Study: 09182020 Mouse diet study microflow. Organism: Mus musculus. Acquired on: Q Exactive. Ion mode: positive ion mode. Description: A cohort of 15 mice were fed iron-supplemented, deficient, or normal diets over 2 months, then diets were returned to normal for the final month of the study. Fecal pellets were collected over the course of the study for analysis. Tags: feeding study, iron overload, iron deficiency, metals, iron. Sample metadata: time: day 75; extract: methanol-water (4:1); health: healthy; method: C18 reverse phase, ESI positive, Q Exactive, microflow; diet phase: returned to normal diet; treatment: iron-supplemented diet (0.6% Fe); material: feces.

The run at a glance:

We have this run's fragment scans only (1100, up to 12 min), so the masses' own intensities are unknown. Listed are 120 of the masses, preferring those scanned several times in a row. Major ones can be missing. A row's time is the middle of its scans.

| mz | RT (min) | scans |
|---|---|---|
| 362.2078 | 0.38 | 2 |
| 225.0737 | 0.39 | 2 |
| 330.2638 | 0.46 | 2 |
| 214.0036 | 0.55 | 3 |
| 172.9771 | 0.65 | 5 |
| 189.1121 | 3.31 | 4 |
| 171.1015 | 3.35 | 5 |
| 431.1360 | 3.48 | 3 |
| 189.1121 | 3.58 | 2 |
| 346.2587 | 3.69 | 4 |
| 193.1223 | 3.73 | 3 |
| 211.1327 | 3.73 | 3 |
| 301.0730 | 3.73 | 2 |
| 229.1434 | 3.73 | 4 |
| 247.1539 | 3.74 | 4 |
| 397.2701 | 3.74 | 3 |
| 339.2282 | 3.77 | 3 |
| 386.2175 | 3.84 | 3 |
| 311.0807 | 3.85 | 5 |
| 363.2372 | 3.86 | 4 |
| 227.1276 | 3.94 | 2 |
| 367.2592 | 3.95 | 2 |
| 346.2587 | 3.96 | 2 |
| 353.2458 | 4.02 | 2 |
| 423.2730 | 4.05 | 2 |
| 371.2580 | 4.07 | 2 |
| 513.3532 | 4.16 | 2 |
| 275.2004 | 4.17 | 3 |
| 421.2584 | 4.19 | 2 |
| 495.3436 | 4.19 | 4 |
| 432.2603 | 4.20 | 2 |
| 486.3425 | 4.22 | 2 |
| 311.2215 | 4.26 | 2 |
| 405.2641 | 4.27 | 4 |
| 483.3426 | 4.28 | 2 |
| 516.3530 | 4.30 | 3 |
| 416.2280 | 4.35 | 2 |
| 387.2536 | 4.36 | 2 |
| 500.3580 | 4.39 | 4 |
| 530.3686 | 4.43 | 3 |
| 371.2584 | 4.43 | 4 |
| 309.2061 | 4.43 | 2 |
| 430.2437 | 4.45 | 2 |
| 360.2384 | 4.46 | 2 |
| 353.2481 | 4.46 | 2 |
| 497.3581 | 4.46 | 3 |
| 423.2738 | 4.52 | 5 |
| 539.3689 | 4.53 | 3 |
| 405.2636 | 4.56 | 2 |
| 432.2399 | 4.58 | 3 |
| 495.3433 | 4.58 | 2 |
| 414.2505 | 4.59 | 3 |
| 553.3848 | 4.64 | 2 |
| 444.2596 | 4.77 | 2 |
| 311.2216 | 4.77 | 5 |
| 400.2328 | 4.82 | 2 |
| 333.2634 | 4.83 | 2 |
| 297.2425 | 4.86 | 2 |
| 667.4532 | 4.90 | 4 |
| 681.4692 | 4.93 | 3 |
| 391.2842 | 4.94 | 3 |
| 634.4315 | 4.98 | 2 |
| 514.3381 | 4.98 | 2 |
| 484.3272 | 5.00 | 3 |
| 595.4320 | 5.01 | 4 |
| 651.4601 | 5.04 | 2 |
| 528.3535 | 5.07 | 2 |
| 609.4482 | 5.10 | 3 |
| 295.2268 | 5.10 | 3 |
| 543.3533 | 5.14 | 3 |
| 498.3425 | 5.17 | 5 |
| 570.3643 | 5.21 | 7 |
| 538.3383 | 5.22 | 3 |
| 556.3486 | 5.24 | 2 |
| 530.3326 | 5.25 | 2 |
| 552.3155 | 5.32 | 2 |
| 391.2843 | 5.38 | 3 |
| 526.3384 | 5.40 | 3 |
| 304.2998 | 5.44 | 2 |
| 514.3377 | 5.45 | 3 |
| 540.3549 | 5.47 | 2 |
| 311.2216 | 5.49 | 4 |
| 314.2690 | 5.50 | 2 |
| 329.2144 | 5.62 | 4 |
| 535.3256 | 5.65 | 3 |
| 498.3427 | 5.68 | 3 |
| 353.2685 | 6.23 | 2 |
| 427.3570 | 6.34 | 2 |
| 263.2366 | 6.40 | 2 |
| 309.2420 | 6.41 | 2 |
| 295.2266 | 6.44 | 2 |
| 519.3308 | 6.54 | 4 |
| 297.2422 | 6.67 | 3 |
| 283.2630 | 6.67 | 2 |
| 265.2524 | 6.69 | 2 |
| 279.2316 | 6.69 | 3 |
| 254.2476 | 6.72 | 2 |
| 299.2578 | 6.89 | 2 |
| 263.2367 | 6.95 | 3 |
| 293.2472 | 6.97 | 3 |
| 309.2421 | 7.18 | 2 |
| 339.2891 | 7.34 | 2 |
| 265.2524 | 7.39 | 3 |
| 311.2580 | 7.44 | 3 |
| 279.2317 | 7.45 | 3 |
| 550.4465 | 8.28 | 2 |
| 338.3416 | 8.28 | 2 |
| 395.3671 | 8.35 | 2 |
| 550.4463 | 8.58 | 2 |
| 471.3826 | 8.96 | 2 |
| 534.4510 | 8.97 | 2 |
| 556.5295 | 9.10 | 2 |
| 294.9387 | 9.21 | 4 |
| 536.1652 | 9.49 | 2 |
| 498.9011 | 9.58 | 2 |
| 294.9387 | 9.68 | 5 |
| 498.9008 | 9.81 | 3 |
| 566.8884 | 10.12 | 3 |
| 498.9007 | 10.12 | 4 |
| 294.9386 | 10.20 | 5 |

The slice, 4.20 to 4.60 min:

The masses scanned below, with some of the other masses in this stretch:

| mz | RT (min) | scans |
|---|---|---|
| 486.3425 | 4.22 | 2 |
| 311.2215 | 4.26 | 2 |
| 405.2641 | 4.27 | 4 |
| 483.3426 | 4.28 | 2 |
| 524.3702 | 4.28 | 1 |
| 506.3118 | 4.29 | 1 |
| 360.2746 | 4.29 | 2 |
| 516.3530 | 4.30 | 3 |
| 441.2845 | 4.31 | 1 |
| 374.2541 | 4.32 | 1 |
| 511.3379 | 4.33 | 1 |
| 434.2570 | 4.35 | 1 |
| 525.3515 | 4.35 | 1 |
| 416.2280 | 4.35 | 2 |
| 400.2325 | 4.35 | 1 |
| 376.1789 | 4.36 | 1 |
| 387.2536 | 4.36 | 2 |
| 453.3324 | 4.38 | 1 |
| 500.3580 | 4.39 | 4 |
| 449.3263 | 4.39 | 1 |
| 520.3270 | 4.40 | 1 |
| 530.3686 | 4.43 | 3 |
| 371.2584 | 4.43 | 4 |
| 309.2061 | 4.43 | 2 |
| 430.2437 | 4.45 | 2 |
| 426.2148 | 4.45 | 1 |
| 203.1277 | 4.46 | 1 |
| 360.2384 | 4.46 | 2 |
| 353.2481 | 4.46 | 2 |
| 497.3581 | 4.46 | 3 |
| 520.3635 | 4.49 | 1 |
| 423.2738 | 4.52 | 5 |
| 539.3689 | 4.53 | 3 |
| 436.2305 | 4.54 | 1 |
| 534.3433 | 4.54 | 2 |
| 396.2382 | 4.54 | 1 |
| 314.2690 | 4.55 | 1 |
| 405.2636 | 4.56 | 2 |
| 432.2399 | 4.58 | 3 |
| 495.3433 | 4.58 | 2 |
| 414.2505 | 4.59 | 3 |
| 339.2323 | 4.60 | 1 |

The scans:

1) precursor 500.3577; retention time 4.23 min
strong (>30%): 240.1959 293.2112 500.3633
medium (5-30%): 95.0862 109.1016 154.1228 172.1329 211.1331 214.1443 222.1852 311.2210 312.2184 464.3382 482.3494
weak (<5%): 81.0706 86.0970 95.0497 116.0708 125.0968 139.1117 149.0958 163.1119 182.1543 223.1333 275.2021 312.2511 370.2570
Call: Fragment formulas: 464.3382 C27H46NO5+, 293.2112 C18H29O3+, 240.1959 C14H26NO2+. The ion is C27H50NO7+. (p = 0.96)

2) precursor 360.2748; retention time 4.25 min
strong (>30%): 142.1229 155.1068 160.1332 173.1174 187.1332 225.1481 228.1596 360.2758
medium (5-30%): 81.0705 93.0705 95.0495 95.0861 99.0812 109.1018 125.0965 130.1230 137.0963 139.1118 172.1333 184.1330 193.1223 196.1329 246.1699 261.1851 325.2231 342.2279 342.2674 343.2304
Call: Peaks explained: 187.1332 C10H19O3+, 173.1174 C9H17O3+. C19H38NO5+; most likely C19H37NO5 as [M+H]+. No structure assigned. (p = 0.86)

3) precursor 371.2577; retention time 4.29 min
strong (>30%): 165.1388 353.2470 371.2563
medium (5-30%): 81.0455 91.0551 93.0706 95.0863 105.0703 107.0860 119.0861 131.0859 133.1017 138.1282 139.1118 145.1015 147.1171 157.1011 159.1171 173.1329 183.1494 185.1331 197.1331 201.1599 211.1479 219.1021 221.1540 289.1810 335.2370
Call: Precursor loses 2 H2O to 335.2370. Fragments with one fitting formula: 165.1388 C10H17N2+, 159.1171 C12H15+, 157.1011 C12H13+, 145.1015 C11H13+, 95.0863 C7H11+.

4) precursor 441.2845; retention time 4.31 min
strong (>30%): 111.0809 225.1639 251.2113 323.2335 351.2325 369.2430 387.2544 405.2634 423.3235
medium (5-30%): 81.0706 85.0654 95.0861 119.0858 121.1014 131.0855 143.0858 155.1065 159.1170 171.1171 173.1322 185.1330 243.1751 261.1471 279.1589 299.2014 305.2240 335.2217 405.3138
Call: Best ion formula, uncertain: C24H41O7+. (p = 0.69)

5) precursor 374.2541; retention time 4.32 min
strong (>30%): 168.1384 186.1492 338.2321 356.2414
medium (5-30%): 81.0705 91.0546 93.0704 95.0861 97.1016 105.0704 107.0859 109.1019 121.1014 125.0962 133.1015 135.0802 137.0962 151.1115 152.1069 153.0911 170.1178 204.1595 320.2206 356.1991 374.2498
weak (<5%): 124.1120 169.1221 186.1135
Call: Peaks explained: 186.1492 C10H20NO2+, 170.1178 C9H16NO2+, 168.1384 C10H18NO+. Best ion formula, uncertain: C19H36NO6+. (p = 0.69)

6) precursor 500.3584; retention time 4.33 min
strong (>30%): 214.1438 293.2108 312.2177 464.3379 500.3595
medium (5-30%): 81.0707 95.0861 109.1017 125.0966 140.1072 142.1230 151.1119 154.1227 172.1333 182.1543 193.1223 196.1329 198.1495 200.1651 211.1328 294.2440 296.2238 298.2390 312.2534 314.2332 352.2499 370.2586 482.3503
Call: Assigned ions: 464.3379 C27H46NO5+, 312.2177 C17H30NO4+, 214.1438 C11H20NO3+, 172.1333 C9H18NO2+. Best ion formula, uncertain: C27H50NO7+. (p = 0.89)

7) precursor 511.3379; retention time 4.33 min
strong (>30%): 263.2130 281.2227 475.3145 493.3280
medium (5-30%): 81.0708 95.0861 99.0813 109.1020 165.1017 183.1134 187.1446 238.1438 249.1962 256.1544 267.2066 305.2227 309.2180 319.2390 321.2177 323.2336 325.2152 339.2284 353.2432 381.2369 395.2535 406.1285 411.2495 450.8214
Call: Tentative formulas, best first: C27H47N2O7+ 0.75. If right, neutral C27H46N2O7, [M+H]+. Assuming C27H47N2O7+: assigned product ions: 493.3280 C27H45N2O6+, 281.2227 C16H29N2O2+, 263.2130 C16H27N2O+. Precursor loses H2O to 493.3280.

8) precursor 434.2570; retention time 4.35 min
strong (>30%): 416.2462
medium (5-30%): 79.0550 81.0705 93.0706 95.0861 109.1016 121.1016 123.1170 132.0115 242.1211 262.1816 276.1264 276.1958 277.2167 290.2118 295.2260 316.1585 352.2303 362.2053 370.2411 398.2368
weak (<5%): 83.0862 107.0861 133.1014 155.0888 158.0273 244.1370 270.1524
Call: Assigned ions: 416.2462 C21H38NO5S+, 398.2368 C21H36NO4S+, 370.2411 C20H36NO3S+, 316.1585 C15H26NO4S+, 277.2167 C18H29O2+, 81.0705 C6H9+. C21H40NO6S+; most likely C21H39NO6S as [M+H]+. No structure assigned. (p = 0.88)

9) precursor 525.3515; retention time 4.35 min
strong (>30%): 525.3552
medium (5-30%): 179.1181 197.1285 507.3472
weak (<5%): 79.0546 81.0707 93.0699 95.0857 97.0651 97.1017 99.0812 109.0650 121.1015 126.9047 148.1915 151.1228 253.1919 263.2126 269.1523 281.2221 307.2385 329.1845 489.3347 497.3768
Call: Fragments with one fitting formula: 151.1228 C9H15N2+, 109.0650 C7H9O+, 97.1017 C7H13+, 93.0699 C7H9+, 79.0546 C6H7+.

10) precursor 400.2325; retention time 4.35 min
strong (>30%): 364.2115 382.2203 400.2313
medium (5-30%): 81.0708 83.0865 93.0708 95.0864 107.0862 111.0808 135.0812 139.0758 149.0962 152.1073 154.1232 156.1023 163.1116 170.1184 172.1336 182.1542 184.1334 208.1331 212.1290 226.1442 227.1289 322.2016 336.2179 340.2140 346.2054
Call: Precursor loses 2 H2O to 364.2115. Fragments with one fitting formula: 170.1184 C9H16NO2+, 156.1023 C8H14NO2+, 154.1232 C9H16NO+, 149.0962 C10H13O+, 139.0758 C8H11O2+.

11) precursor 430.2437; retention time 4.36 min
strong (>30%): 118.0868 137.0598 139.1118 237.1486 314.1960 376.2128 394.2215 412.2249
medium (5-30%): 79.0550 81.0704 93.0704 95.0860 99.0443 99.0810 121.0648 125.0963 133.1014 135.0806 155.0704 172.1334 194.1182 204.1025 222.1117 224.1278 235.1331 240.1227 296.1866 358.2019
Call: Peaks explained: 314.1960 C16H28NO5+, 237.1486 C14H21O3+. Best ion formula, uncertain: C21H36NO8+. (p = 0.53)

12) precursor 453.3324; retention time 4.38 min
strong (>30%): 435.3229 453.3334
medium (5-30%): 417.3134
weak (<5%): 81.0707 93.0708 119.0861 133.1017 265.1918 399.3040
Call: Fragments: 435.3229 C25H43N2O4+, 417.3134 C25H41N2O3+, 81.0707 C6H9+. Best ion formula, uncertain: C25H45N2O5+. (p = 0.74)

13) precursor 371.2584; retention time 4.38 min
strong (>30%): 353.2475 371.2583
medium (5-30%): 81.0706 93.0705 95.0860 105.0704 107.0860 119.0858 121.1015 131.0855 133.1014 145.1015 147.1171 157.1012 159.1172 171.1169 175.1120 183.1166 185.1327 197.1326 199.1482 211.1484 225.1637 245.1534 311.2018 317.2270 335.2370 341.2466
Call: Fragments: 353.2475 C24H33O2+, 335.2370 C24H31O+, 159.1172 C12H15+, 95.0860 C7H11+. The ion is C24H35O3+. (p = 1.00)

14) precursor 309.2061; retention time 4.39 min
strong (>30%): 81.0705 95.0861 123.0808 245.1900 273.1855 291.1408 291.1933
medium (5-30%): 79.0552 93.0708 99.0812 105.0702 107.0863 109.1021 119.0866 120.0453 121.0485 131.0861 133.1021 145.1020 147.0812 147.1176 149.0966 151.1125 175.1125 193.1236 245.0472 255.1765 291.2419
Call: Assigned ions: 273.1855 C18H25O2+, 245.1900 C17H25O+, 123.0808 C8H11O+. The ion is C18H29O4+. (p = 0.98)

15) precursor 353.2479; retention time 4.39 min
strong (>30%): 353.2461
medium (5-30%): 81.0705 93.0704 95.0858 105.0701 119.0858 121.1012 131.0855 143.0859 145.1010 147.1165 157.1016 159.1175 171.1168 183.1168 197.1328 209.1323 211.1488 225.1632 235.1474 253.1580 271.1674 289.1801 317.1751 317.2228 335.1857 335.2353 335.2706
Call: Fragments with one fitting formula: 159.1175 C12H15+, 157.1016 C12H13+, 145.1010 C11H13+, 95.0858 C7H11+, 81.0705 C6H9+.

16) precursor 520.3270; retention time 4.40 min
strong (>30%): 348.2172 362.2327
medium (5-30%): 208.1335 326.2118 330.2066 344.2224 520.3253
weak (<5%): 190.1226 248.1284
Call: Tentative formulas, best first: C29H46NO7+ 0.83.

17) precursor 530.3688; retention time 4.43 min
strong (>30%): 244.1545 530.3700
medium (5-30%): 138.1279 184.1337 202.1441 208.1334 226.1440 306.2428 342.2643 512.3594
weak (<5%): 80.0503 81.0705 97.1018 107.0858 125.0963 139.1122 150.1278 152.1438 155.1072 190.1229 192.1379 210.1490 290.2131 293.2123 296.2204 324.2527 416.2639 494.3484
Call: Fragment formulas: 512.3594 C28H50NO7+, 342.2643 C19H36NO4+, 244.1545 C12H22NO4+, 226.1440 C12H20NO3+. Best ion formula, uncertain: C28H52NO8+. (p = 0.87)

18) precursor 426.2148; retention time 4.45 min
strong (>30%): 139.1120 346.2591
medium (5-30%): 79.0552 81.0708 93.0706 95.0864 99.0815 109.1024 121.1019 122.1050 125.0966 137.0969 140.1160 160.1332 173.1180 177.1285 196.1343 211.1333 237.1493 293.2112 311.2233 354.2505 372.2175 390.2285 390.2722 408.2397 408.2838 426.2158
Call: Tentative formulas, best first: C18H36NO8S+ 0.09. Precursor loses SO3 to 346.2591. Fragments with one fitting formula: 173.1180 C9H17O3+, 160.1332 C8H18NO2+, 139.1120 C9H15O+, 125.0966 C8H13O+, 93.0706 C7H9+.

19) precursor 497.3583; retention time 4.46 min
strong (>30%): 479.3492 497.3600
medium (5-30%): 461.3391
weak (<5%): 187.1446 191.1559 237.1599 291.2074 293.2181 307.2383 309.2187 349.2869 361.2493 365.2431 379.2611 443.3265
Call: Fragment formulas: 479.3492 C27H47N2O5+, 461.3391 C27H45N2O4+, 379.2611 C21H35N2O4+, 307.2383 C18H31N2O2+, 237.1599 C13H21N2O2+, 187.1446 C9H19N2O2+. Best ion formula, uncertain: C27H49N2O6+. (p = 0.77)

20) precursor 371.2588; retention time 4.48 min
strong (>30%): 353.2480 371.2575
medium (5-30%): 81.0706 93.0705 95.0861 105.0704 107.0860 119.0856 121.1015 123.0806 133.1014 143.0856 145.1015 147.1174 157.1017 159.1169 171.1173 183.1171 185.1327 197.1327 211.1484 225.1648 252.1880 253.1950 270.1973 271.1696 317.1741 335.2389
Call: Assigned ions: 353.2480 C24H33O2+, 95.0861 C7H11+. The ion is C24H35O3+. (p = 1.00)

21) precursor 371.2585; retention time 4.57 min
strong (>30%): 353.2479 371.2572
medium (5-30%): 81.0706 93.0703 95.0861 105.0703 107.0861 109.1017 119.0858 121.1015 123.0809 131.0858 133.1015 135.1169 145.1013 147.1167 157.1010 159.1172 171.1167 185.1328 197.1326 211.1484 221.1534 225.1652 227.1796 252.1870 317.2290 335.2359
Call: Fragments: 353.2479 C24H33O2+, 227.1796 C17H23+, 159.1172 C12H15+, 95.0861 C7H11+. The ion is C24H35O3+. (p = 1.00) Class: Steroids and steroid derivatives.

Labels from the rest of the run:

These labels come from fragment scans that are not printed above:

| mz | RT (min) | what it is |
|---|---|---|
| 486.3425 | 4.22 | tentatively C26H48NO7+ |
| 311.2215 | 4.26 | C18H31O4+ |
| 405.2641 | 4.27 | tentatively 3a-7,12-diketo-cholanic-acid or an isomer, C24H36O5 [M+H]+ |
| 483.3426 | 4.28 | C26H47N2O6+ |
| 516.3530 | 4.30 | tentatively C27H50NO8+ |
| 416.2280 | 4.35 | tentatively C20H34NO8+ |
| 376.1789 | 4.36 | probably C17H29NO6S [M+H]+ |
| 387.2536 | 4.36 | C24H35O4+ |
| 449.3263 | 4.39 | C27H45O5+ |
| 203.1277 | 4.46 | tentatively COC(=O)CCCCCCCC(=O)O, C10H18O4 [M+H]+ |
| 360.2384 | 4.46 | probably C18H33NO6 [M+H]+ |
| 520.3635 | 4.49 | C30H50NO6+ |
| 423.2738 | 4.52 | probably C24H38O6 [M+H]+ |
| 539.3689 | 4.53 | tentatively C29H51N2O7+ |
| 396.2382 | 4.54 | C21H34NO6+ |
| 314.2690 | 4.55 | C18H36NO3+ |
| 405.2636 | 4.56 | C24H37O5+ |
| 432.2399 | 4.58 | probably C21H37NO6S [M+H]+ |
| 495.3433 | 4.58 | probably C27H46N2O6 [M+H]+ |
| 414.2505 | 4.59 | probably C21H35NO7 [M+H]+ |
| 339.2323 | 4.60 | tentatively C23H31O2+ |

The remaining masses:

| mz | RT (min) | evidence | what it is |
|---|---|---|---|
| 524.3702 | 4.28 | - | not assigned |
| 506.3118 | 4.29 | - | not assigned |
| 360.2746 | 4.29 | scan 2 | probably C19H37NO5 [M+H]+ |
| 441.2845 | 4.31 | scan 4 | tentatively C24H41O7+ |
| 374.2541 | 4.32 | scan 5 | tentatively C19H36NO6+ |
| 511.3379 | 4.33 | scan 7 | not assigned |
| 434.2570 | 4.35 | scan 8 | probably C21H39NO6S [M+H]+ |
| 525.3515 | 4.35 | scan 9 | not assigned |
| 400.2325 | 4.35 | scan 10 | not assigned |
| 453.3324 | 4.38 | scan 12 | tentatively C25H45N2O5+ |
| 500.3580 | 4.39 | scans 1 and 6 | C27H50NO7+ |
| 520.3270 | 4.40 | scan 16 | not assigned |
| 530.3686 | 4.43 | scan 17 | tentatively C28H52NO8+ |
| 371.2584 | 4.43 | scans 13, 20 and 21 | C24H35O3+ |
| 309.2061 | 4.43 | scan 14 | C18H29O4+ |
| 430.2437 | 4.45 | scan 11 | tentatively C21H36NO8+ |
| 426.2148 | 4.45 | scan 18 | not assigned |
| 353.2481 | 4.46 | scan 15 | not assigned |
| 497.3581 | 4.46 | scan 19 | tentatively C27H49N2O6+ |
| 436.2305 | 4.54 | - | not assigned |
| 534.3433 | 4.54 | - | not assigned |